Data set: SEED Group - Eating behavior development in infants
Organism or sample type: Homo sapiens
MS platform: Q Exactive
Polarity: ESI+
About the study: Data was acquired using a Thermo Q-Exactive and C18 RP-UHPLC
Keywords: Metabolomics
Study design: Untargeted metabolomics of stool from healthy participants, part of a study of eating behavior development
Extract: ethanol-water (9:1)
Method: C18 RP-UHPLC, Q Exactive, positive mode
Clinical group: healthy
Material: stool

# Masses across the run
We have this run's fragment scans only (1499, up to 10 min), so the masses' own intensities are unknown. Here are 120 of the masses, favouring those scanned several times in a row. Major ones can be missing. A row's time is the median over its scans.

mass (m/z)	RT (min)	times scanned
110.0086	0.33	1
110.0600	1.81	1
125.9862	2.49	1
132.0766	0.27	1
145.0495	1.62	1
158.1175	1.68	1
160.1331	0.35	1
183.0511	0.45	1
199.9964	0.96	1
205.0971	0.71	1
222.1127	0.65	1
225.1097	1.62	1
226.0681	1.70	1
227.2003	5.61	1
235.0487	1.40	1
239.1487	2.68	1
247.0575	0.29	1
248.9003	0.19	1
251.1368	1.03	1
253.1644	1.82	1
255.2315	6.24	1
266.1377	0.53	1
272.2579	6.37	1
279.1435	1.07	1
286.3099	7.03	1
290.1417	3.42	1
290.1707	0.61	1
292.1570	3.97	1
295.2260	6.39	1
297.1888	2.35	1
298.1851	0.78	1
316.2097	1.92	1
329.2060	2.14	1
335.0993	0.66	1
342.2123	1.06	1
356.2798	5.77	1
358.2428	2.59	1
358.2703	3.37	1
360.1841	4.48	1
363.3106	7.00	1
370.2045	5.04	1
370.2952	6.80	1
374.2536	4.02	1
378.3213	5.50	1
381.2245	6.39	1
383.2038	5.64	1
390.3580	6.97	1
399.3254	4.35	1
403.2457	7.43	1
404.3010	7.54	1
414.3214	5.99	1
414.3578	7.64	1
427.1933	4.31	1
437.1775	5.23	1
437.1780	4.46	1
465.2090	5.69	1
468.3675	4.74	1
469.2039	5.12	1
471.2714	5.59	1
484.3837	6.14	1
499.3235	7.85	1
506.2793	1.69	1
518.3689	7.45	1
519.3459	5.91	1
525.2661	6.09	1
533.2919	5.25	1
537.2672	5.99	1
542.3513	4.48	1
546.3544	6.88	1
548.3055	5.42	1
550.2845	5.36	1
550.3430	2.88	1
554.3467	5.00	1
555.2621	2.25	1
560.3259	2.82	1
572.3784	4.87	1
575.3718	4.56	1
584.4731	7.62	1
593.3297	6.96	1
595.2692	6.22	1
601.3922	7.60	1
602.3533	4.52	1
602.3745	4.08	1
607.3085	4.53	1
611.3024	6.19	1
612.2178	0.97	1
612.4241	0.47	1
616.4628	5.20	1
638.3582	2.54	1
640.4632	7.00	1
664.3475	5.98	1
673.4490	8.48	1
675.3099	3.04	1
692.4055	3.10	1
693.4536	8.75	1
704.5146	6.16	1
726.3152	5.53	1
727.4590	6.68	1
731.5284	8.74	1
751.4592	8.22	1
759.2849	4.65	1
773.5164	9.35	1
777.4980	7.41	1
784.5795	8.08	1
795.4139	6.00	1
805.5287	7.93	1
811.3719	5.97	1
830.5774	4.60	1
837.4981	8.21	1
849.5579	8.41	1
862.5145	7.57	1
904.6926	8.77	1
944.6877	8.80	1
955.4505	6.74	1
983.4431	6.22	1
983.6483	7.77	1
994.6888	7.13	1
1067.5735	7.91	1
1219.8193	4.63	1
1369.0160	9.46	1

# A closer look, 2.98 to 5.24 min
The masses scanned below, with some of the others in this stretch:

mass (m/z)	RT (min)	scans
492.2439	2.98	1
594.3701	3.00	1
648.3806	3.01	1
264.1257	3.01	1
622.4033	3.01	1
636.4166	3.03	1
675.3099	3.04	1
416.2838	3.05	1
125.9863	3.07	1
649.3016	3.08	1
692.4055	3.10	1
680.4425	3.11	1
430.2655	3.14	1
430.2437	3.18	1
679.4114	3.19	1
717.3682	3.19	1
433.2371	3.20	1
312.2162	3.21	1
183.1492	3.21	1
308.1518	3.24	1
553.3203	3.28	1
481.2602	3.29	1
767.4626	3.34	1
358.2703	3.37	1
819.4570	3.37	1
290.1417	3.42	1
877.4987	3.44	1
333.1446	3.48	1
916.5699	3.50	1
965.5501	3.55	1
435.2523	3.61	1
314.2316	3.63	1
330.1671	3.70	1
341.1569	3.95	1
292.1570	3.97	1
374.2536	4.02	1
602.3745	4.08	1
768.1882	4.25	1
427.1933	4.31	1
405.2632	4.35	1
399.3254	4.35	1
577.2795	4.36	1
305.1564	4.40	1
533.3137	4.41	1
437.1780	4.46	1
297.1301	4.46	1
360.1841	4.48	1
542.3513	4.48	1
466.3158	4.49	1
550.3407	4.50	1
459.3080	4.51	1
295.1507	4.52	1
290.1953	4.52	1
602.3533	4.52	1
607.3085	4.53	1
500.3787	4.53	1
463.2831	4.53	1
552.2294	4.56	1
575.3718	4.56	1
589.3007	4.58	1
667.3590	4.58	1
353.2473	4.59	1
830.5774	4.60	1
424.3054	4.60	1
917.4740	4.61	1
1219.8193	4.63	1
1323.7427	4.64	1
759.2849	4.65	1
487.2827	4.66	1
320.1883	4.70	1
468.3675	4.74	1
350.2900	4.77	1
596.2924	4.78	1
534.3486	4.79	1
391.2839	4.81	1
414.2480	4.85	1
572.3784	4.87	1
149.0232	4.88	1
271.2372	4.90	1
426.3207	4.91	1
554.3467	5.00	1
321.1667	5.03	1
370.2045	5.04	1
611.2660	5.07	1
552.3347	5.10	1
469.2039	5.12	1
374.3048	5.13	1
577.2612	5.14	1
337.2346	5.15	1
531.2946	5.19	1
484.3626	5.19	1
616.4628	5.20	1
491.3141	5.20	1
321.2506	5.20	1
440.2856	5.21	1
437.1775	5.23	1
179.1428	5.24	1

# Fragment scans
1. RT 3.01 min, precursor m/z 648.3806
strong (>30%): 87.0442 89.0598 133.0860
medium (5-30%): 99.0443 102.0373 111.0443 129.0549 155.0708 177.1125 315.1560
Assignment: Ion C28H58NO15+, likely [M+NH4]+ of C28H54O15; structure open. Confidence 0.93.
Ranked candidates for C28H54O15 [M+NH4]+:
- OCCOCCOCCOCCOCCOCCOC1COC2C(OCCOCCOCCOCCOCCO)COC12 (in silico): 14%
- not listed: 86%
Annotated peaks:
- 177.1125 C8H17O4+
- 155.0708 C8H11O3+
- 129.0549 C6H9O3+
- 111.0443 C6H7O2+
- 99.0443 C5H7O2+
- 89.0598 C4H9O2+
- 87.0442 C4H7O2+

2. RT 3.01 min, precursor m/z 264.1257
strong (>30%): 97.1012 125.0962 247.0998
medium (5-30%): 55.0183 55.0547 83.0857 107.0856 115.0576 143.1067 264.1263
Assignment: The ion is C11H22NO4S+. Confidence 1.00.
Annotated peaks:
- 264.1263 precursor
- 247.0998 C11H19O4S+ loss of NH3
- 143.1067 C8H15O2+
- 125.0962 C8H13O+
- 115.0576 C6H11S+
- 107.0856 C8H11+
- 97.1012 C7H13+
- 83.0857 C6H11+
- 55.0547 C4H7+
- 55.0183 C3H3O+

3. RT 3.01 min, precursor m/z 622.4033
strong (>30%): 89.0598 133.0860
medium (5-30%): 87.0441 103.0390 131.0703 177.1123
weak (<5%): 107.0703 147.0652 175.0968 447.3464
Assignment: Ion C27H60NO14+, likely [M+NH4]+ of C27H56O14; structure open. Confidence 0.94.
Annotated peaks:
- 177.1123 C8H17O4+
- 131.0703 C6H11O3+
- 103.0390 C4H7O3+
- 89.0598 C4H9O2+
- 87.0441 C4H7O2+

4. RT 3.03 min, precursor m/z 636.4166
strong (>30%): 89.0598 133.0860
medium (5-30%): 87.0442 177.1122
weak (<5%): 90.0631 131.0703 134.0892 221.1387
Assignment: Ion C28H62NO14+, likely [M+NH4]+ of C28H58O14; structure open. Confidence 0.94.
Ranked candidates for C28H58O14 [M+NH4]+:
- CCOCCOCCOCCOCCOCCOCCOCCOCCOCCOCCOCCOCCOCCO: 19%
- OCCOCCOCCOCCOCCOCCOCCCCOCCOCCOCCOCCOCCOCCO (in silico): 13%
- not listed: 68%
Annotated peaks:
- 177.1122 C8H17O4+
- 131.0703 C6H11O3+
- 89.0598 C4H9O2+
- 87.0442 C4H7O2+

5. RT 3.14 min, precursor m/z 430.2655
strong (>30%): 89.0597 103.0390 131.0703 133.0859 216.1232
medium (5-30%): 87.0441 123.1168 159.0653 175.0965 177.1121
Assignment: The ion is C18H40NO10+. Confidence 0.99.
Annotated peaks:
- 216.1232 C10H18NO4+
- 177.1121 C8H17O4+
- 175.0965 C8H15O4+
- 159.0653 C7H11O4+
- 131.0703 C6H11O3+
- 123.1168 C9H15+
- 103.0390 C4H7O3+
- 89.0597 C4H9O2+
- 87.0441 C4H7O2+

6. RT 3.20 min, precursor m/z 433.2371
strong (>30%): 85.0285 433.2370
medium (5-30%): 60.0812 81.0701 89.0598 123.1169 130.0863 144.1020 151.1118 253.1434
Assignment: Ion C20H37N2O6S+, likely [M+H]+ of C20H36N2O6S; structure open. Confidence 0.92.
Ranked candidates for C20H36N2O6S [M+H]+:
- CCCCCC=CC(CC(=O)OC(CC(=O)[O-])C[N+](C)(C)C)SCC(N)C(=O)O (in silico): 14%
- CCCCCC=CC(CC(=O)OC(CCC(=O)[O-])[N+](C)(C)C)SCC(N)C(=O)O (in silico): 3%
- not listed: 83%
Annotated peaks:
- 433.2370 precursor
- 253.1434 C14H21O4+
- 151.1118 C10H15O+
- 144.1020 C7H14NO2+
- 130.0863 C6H12NO2+
- 123.1169 C9H15+
- 89.0598 C4H9O2+
- 85.0285 C4H5O2+
- 81.0701 C6H9+
- 60.0812 C3H10N+

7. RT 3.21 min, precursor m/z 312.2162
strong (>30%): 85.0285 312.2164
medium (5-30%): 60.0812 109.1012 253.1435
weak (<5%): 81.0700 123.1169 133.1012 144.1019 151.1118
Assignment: Level 3: CAR 10:2 | C17H29NO4 | [M+H]+. The chain is known only by its carbons and double bonds.
Annotated peaks:
- 312.2164 precursor
- 253.1435 C14H21O4+ loss of C3H9N
- 109.1012 C8H13+
- 85.0285 C4H5O2+
- 60.0812 C3H10N+

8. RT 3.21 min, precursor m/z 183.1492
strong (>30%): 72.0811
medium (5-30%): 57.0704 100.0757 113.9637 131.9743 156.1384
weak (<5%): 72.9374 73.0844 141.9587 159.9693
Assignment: Ion C10H19N2O+, likely [M+H]+ of C10H18N2O; structure open. Confidence 0.97.
Annotated peaks:
- 156.1384 C9H18NO+ loss of HCN
- 100.0757 C5H10NO+ loss of C5H9N
- 72.0811 C4H10N+
- 57.0704 C4H9+

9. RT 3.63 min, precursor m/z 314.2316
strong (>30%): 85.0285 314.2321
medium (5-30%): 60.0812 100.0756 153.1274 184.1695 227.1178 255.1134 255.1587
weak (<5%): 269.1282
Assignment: [M+H]+ of CAR 10:1, C17H31NO4 (rule-based lipid annotation).
Annotated peaks:
- 314.2321 precursor
- 255.1587 C14H23O4+ loss of C3H9N
- 184.1695 C11H22NO+
- 153.1274 C10H17O+
- 100.0756 C5H10NO+
- 85.0285 C4H5O2+
- 60.0812 C3H10N+

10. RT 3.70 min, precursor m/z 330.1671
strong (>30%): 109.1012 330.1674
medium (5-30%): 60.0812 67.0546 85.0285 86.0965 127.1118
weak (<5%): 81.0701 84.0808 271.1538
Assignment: Ion C17H25NNaO4+, likely [M+Na]+ of C17H25NO4; structure open. This ion alone may not settle the call. Confidence 0.77.
Annotated peaks:
- 330.1674 precursor
- 127.1118 C8H15O+
- 109.1012 C8H13+
- 86.0965 C5H12N+
- 85.0285 C4H5O2+
- 84.0808 C5H10N+
- 81.0701 C6H9+
- 67.0546 C5H7+
- 60.0812 C3H10N+

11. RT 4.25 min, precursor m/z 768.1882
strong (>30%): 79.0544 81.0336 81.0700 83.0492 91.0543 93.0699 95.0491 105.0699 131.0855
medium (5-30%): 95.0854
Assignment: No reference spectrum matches. No formula scored well. Small ions: 131.0855 C10H11+, 105.0699 C8H9+, 95.0854 C7H11+, 95.0491 C6H7O+, 93.0699 C7H9+, 91.0543 C7H7+, 83.0492 C5H7O+, 81.0700 C6H9+, 81.0336 C5H5O+, 79.0544 C6H7+. Commonly read as 91.0543 (benzyl or tropylium), though other structures fit.

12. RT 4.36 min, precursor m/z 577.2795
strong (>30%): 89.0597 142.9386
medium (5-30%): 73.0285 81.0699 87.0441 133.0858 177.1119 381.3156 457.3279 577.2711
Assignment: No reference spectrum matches. No formula scored well. Small ions: 89.0597 C4H9O2+, 87.0441 C4H7O2+, 81.0699 C6H9+, 73.0285 C3H5O2+. Commonly read as 89.0597 (polyethylene glycol unit), though other structures fit.

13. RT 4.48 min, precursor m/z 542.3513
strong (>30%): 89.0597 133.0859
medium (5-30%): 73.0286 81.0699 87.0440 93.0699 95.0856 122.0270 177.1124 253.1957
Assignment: Ion C29H52NO6S+, likely [M+H]+ of C29H51NO6S; structure open. A better scan would help confirm this. Confidence 0.82.
Annotated peaks:
- 253.1957 C19H25+
- 122.0270 C3H8NO2S+
- 95.0856 C7H11+
- 93.0699 C7H9+
- 87.0440 C4H7O2+
- 81.0699 C6H9+
- 73.0286 C3H5O2+

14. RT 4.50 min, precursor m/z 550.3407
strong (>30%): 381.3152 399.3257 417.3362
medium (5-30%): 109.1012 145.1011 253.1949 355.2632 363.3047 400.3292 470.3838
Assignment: Ion C27H52NO8S+, likely [M+NH4]+ of C27H48O8S; structure open.

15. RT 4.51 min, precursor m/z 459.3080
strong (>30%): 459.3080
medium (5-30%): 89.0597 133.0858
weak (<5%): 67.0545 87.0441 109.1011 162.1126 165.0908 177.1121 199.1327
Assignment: Ion C26H44NaO5+, likely [M+Na]+ of C26H44O5; structure open. This ion alone may not settle the call. Confidence 0.71.
Annotated peaks:
- 459.3080 precursor
- 199.1327 C11H19O3+
- 165.0908 C10H13O2+
- 109.1011 C8H13+
- 87.0441 C4H7O2+
- 67.0545 C5H7+

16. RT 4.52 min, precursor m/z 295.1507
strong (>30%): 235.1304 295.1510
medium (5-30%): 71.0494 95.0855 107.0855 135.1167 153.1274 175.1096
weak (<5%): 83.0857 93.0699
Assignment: Best ion formula, uncertain: C14H24NaO5+. This ion alone may not settle the call. Confidence 0.82.
Annotated peaks:
- 295.1510 precursor
- 235.1304 C12H20NaO3+ loss of C2H4O2
- 175.1096 C10H16NaO+
- 153.1274 C10H17O+
- 135.1167 C10H15+
- 107.0855 C8H11+
- 95.0855 C7H11+
- 93.0699 C7H9+
- 83.0857 C6H11+
- 71.0494 C4H7O+

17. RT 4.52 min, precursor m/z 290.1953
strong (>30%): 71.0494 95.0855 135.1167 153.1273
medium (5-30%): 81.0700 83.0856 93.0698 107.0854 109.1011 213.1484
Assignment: Ion C14H28NO5+, likely [M+NH4]+ of C14H24O5; structure open. Confidence 0.83.
Annotated peaks:
- 213.1484 C12H21O3+ loss of C2H7NO2
- 153.1273 C10H17O+
- 135.1167 C10H15+
- 109.1011 C8H13+
- 107.0854 C8H11+
- 95.0855 C7H11+
- 93.0698 C7H9+
- 83.0856 C6H11+
- 81.0700 C6H9+
- 71.0494 C4H7O+

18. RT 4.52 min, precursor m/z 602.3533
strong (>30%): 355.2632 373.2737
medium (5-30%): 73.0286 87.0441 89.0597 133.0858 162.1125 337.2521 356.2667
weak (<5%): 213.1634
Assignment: The ion is C30H52NO11+. Much of the strong signal is not assigned to this ion.

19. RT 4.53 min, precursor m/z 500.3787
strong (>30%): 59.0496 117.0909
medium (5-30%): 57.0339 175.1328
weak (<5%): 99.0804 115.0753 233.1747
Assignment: [M+NH4]+ of C24H50O9, probably PPG (8), CC(O)COC(C)COC(C)COC(C)COC(C)COC(C)COC(C)COC(C)CO. Confidence 0.72.
Ranked candidates for C24H50O9 [M+NH4]+:
- PPG (8), CC(O)COC(C)COC(C)COC(C)COC(C)COC(C)COC(C)COC(C)CO: 72%
- CC(O)COC(C)COC(C)COC(C)COCC(C)OCC(C)OCC(C)OCC(C)O: 6%
- not listed: 22%
Annotated peaks:
- 233.1747 C12H25O4+
- 175.1328 C9H19O3+
- 117.0909 C6H13O2+
- 115.0753 C6H11O2+
- 59.0496 C3H7O+
- 57.0339 C3H5O+

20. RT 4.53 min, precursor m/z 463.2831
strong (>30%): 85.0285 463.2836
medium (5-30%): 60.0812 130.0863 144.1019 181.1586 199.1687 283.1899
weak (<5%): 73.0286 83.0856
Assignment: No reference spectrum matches. Ranked ion formulas (unconfirmed): C22H43N2O6S+ 0.15. Small ions: 144.1019 C7H14NO2+, 130.0863 C6H12NO2+, 85.0285 C4H5O2+, 60.0812 C3H10N+. Commonly read as 85.0285 (the acylcarnitine marker), though other structures fit.

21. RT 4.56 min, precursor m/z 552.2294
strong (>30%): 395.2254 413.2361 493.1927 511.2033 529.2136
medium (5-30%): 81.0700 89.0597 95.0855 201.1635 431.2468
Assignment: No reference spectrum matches. No formula scored well. Small ions: 95.0855 C7H11+, 89.0597 C4H9O2+, 81.0700 C6H9+. Commonly read as 89.0597 (polyethylene glycol unit), though other structures fit.

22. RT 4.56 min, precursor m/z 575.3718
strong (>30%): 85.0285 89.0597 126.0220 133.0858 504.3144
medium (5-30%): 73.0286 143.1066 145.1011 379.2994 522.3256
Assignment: Tentatively CC(CCCC(C)C1CCC2C3C(O)CC4CC(O)CCC4(C)C3CC(O)C12C)C(=O)NCCS(=O)(=O)O or a related isomer (C29H51NO7S, [M+NH4]+). Confidence 0.52. Likely class: Steroids and steroid derivatives.
Ranked candidates for C29H51NO7S [M+NH4]+:
- CC(CCCC(C)C1CCC2C3C(O)CC4CC(O)CCC4(C)C3CC(O)C12C)C(=O)NCCS(=O)(=O)O: 21%
- CC(CCCC(C)C1CCC2C3C(O)CC4CC(O)CC(O)C4(C)C3CCC12C)C(=O)NCCS(=O)(=O)O: 4%
- not listed: 75%
Annotated peaks:
- 522.3256 C29H48NO5S+ loss of 2 H2O + NH3
- 504.3144 C29H46NO4S+
- 145.1011 C11H13+
- 143.1066 C8H15O2+
- 126.0220 C2H8NO3S+
- 85.0285 C4H5O2+
- 73.0286 C3H5O2+

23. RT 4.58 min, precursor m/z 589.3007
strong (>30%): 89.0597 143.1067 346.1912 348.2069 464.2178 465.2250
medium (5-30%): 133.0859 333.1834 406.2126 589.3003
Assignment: Ion C33H41N4O6+, likely [M+H]+ of C33H40N4O6; structure open. Confidence 0.73. Likely class: Tetrapyrroles and derivatives.
Ranked candidates for C33H40N4O6 [M+H]+:
- CC=C1C(=CC2=NC(=Cc3[nH]c(CC4NC(=O)C(CC)=C4C)c(C)c3CCC(=O)O)C(CCC(=O)O)=C2C)NC(=O)C1C (in silico): 10%
- not listed: 90%
Annotated peaks:
- 589.3003 precursor
- 464.2178 C26H30N3O5+
- 406.2126 C24H28N3O3+
- 348.2069 C22H26N3O+
- 346.1912 C22H24N3O+
- 143.1067 C8H15O2+

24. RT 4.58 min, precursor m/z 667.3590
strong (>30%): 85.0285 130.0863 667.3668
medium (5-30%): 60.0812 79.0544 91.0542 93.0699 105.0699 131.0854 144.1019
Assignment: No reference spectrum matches. Ranked ion formulas (unconfirmed): C37H51N2O9+ 0.20. Small ions: 144.1019 C7H14NO2+, 131.0854 C10H11+, 130.0863 C6H12NO2+, 105.0699 C8H9+, 93.0699 C7H9+, 91.0542 C7H7+, 85.0285 C4H5O2+, 79.0544 C6H7+, 60.0812 C3H10N+. Commonly read as 91.0542 (benzyl or tropylium), 85.0285 (the acylcarnitine marker), though other structures fit.

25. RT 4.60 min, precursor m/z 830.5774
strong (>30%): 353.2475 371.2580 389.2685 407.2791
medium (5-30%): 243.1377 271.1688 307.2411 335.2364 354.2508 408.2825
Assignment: Best ion formula, uncertain: C48H80NO10+. This ion alone may not settle the call. Confidence 0.84.
Annotated peaks:
- 407.2791 C24H39O5+
- 389.2685 C24H37O4+
- 371.2580 C24H35O3+
- 353.2475 C24H33O2+
- 335.2364 C24H31O+
- 307.2411 C23H31+
- 271.1688 C18H23O2+
- 243.1377 C16H19O2+

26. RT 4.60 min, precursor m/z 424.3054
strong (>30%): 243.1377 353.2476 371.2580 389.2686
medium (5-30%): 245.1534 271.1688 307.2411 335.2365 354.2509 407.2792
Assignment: [M+NH4]+ of C24H38O5; best candidate, uncertain: 3-alpha-7-beta-12-keto, CC(CCC(=O)O)C1CCC2C3C(O)CC4CC(O)CCC4(C)C3CC(=O)C12C. Confidence 0.56.
Ranked candidates for C24H38O5 [M+NH4]+:
- 3-alpha-7-beta-12-keto, CC(CCC(=O)O)C1CCC2C3C(O)CC4CC(O)CCC4(C)C3CC(=O)C12C: 56%
- not listed: 44%
Annotated peaks:
- 407.2792 C24H39O5+ loss of NH3
- 389.2686 C24H37O4+ loss of H2O + NH3
- 371.2580 C24H35O3+ loss of 2 H2O + NH3
- 353.2476 C24H33O2+
- 335.2365 C24H31O+
- 307.2411 C23H31+

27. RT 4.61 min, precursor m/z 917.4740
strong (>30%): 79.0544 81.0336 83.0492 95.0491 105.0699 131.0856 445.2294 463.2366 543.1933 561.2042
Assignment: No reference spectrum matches. No formula scored well. Small ions: 131.0856 C10H11+, 105.0699 C8H9+, 95.0491 C6H7O+, 83.0492 C5H7O+, 81.0336 C5H5O+, 79.0544 C6H7+.

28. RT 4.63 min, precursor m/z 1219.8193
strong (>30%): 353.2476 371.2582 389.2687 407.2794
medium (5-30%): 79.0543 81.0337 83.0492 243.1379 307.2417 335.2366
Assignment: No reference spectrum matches. No formula scored well. Small ions: 83.0492 C5H7O+, 81.0337 C5H5O+, 79.0543 C6H7+.

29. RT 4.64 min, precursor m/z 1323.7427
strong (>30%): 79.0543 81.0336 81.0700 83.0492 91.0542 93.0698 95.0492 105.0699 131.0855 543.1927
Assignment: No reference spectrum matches. No formula scored well. Small ions: 131.0855 C10H11+, 105.0699 C8H9+, 95.0492 C6H7O+, 93.0698 C7H9+, 91.0542 C7H7+, 83.0492 C5H7O+, 81.0700 C6H9+, 81.0336 C5H5O+, 79.0543 C6H7+. Commonly read as 91.0542 (benzyl or tropylium), though other structures fit.

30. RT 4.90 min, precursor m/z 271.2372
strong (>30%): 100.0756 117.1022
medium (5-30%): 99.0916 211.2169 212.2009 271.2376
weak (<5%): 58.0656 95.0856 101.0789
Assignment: Best ion formula, uncertain: C15H31N2O2+. This ion alone may not settle the call. Confidence 0.70.
Annotated peaks:
- 271.2376 precursor
- 212.2009 C13H26NO+ loss of C2H5NO
- 211.2169 C13H27N2+ loss of C2H4O2
- 117.1022 C5H13N2O+
- 100.0756 C5H10NO+
- 99.0916 C5H11N2+

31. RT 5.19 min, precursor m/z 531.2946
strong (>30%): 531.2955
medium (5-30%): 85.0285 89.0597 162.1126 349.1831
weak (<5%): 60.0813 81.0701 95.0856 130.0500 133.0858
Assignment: Best ion formula, uncertain: C30H43O8+. This spectrum alone may not be enough to confirm it. Confidence 0.67.
Annotated peaks:
- 531.2955 precursor
- 95.0856 C7H11+
- 85.0285 C4H5O2+
- 81.0701 C6H9+

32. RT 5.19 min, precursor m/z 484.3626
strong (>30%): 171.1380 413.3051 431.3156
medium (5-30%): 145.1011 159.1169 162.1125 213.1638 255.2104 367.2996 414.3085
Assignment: Ion C27H50NO6+, likely [M+NH4]+ of C27H46O6; structure open. Confidence 0.97.
Ranked candidates for C27H46O6 [M+NH4]+:
- CC(CCC(O)C(C)C(=O)O)C1CCC2C3C(O)CC4CC(O)CCC4(C)C3CC(O)C12C: 12%
- CC(CCCC(C)(O)C(=O)O)C1CCC2C3C(O)CC4CC(O)CCC4(C)C3CC(O)C12C: 6%
- CC(CCC(O)C(C)C1C(O)CC2C3C(O)CC4CC(O)CCC4(C)C3CCC21C)C(=O)O: 3%
- not listed: 79%
Annotated peaks:
- 431.3156 C27H43O4+ loss of 2 H2O + NH3
- 413.3051 C27H41O3+
- 367.2996 C26H39O+
- 255.2104 C19H27+
- 213.1638 C16H21+
- 171.1380 C10H19O2+
- 162.1125 C7H16NO3+
- 159.1169 C12H15+
- 145.1011 C11H13+

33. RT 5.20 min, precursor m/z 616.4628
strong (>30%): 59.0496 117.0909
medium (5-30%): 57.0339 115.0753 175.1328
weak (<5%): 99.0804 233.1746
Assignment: [M+NH4]+ of C30H62O11, probably PPG (10), CC(O)COC(C)COC(C)COC(C)COC(C)COC(C)COC(C)COC(C)COC(C)COC(C)CO. Confidence 0.81. Likely class: Organooxygen compounds.
Ranked candidates for C30H62O11 [M+NH4]+:
- PPG (10), CC(O)COC(C)COC(C)COC(C)COC(C)COC(C)COC(C)COC(C)COC(C)COC(C)CO: 81%
- CC(O)COC(C)COC(C)COC(C)COC(C)COCC(C)OCC(C)OCC(C)OCC(C)OCC(C)O: 6%
- not listed: 13%
Annotated peaks:
- 233.1746 C12H25O4+
- 175.1328 C9H19O3+
- 117.0909 C6H13O2+
- 115.0753 C6H11O2+
- 59.0496 C3H7O+
- 57.0339 C3H5O+

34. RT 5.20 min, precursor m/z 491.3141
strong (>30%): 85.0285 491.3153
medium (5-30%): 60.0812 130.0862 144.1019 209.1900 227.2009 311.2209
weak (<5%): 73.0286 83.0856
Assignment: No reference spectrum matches. Ranked ion formulas (unconfirmed): C24H47N2O6S+ 0.27. Small ions: 144.1019 C7H14NO2+, 130.0862 C6H12NO2+, 85.0285 C4H5O2+, 60.0812 C3H10N+. Commonly read as 85.0285 (the acylcarnitine marker), though other structures fit.

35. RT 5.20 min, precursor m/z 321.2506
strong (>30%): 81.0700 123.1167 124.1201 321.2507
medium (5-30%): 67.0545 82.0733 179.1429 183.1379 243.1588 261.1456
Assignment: Ion C17H34N2NaO2+, likely [M+Na]+ of C17H34N2O2; structure open. This ion alone may not settle the call. Confidence 0.79.
Annotated peaks:
- 321.2507 precursor
- 183.1379 C11H19O2+
- 179.1429 C12H19O+
- 123.1167 C9H15+
- 81.0700 C6H9+
- 67.0545 C5H7+

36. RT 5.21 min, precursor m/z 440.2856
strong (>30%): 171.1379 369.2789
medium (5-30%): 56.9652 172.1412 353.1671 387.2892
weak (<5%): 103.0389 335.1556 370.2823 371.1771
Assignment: Ion C20H42NO9+, likely [M+NH4]+ of C20H38O9; structure open. Confidence 0.96.
Ranked candidates for C20H38O9 [M+NH4]+:
- CCCCCCCC(=O)OCCOCCOCCOCCOCCOCC(=O)O: 48%
- CCCCC(CC)C(=O)OCCOCCOCCOCCOCCOCC(=O)O: 14%
- not listed: 38%
Annotated peaks:
- 171.1379 C10H19O2+

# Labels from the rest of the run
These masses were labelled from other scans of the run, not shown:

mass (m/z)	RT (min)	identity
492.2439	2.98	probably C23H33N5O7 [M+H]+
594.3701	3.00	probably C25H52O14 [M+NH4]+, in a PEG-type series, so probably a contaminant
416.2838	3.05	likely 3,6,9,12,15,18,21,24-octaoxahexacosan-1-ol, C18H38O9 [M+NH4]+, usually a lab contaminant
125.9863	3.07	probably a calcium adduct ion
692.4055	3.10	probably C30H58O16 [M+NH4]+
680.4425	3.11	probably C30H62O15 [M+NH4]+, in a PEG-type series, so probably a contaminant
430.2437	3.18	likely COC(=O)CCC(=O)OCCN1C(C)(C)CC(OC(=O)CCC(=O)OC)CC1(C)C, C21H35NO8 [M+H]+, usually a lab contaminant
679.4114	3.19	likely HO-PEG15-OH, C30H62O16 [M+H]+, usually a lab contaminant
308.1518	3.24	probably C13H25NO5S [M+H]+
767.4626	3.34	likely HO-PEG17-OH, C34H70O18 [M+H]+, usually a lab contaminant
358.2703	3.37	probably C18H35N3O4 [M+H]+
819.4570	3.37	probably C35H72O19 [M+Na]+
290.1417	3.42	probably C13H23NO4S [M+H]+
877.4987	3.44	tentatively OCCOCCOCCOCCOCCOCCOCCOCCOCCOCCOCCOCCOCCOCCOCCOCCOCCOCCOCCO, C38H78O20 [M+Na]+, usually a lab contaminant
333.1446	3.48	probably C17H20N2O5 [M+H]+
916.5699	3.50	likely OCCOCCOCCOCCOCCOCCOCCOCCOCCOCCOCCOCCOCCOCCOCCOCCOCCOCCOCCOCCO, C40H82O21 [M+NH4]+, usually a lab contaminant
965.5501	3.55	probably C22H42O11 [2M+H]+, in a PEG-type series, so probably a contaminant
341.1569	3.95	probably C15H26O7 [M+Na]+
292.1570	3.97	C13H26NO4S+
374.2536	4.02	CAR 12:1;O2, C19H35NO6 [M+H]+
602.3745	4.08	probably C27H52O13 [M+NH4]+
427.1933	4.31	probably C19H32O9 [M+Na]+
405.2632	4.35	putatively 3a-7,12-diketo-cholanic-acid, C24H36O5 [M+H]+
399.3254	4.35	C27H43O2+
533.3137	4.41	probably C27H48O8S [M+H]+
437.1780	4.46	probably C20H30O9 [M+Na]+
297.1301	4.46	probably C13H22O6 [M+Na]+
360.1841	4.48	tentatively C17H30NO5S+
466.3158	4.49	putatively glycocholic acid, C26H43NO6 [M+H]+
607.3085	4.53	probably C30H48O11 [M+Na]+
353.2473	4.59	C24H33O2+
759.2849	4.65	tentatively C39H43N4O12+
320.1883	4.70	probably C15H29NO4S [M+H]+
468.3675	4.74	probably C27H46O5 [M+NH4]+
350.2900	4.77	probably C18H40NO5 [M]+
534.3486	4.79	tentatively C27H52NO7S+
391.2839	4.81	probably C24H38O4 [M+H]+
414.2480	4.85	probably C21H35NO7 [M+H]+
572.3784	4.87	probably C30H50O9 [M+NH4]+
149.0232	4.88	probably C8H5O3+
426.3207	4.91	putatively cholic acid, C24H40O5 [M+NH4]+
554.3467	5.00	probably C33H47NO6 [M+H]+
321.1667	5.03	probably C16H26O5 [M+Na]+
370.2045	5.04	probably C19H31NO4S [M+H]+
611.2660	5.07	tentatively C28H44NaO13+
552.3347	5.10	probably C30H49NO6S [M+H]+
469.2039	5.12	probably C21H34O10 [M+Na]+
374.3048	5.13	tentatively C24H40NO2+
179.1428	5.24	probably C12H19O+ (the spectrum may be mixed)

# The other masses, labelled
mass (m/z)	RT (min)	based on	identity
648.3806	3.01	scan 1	probably C28H54O15 [M+NH4]+
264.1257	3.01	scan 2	C11H22NO4S+
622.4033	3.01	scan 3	probably C27H56O14 [M+NH4]+
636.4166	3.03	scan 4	probably C28H58O14 [M+NH4]+, in a PEG-type series, so probably a contaminant
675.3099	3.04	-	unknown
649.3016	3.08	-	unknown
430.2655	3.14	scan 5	C18H40NO10+
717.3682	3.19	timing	probably [M+K]+ of the molecule that gives 679.4114 (likely HO-PEG15-OH), usually a lab contaminant
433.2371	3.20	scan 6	probably C20H36N2O6S [M+H]+
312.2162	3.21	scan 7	CAR 10:2, C17H29NO4 [M+H]+
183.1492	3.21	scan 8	probably C10H18N2O [M+H]+
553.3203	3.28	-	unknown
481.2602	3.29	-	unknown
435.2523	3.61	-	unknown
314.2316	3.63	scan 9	CAR 10:1, C17H31NO4 [M+H]+
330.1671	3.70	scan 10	probably C17H25NO4 [M+Na]+
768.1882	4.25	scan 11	unknown
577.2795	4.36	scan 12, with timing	probably [M+2Na-H]+ of the molecule that gives 533.3137 (C27H48O8S)
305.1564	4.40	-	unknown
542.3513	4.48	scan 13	probably C29H51NO6S [M+H]+
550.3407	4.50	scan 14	probably C27H48O8S [M+NH4]+
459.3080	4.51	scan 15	probably C26H44O5 [M+Na]+
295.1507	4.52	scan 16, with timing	probably [M+Na]+ of the molecule that gives 290.1953 (C14H24O5)
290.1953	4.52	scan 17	probably C14H24O5 [M+NH4]+
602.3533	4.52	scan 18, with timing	probably [M+NH4]+ of the molecule that gives 607.3085 (C30H48O11)
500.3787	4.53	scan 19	likely PPG (8), C24H50O9 [M+NH4]+, usually a lab contaminant
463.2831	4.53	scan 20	unknown
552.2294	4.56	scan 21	unknown
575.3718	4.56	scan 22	tentatively CC(CCCC(C)C1CCC2C3C(O)CC4CC(O)CCC4(C)C3CC(O)C12C)C(=O)NCCS(=O)(=O)O or an isomer, C29H51NO7S [M+NH4]+
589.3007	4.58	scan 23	probably C33H40N4O6 [M+H]+
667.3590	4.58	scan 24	unknown
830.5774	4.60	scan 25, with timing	probably [2M+NH4]+ of the molecule that gives 424.3054 (tentatively 3-alpha-7-beta-12-keto)
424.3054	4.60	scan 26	tentatively 3-alpha-7-beta-12-keto, C24H38O5 [M+NH4]+
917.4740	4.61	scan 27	unknown
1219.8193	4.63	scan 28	unknown
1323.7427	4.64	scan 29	unknown
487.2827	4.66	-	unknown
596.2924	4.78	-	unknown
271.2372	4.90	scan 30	tentatively C15H31N2O2+
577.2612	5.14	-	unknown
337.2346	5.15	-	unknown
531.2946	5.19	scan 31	tentatively C30H43O8+
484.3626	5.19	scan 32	probably C27H46O6 [M+NH4]+
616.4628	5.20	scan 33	likely PPG (10), C30H62O11 [M+NH4]+, usually a lab contaminant
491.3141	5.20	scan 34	unknown
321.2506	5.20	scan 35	probably C17H34N2O2 [M+Na]+
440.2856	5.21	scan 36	probably C20H38O9 [M+NH4]+
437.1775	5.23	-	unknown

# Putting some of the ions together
- At 3.19 min, 2 masses probably come from one molecule, likely HO-PEG15-OH (C30H62O16), usually a lab contaminant: 679.4114 [M+H]+ and 717.3682 [M+K]+.
- At 4.41 min, 2 masses probably come from one molecule, C27H48O8S: 533.3137 [M+H]+ and 577.2795 [M+2Na-H]+.
- At 4.52 min, 2 masses probably come from one molecule, C14H24O5: 290.1953 [M+NH4]+ and 295.1507 [M+Na]+.
- At 4.53 min, 2 masses probably come from one molecule, C30H48O11: 607.3085 [M+Na]+ and 602.3533 [M+NH4]+.
- At 4.60 min, 2 masses probably come from one molecule, tentatively 3-alpha-7-beta-12-keto (C24H38O5): 424.3054 [M+NH4]+ and 830.5774 [2M+NH4]+.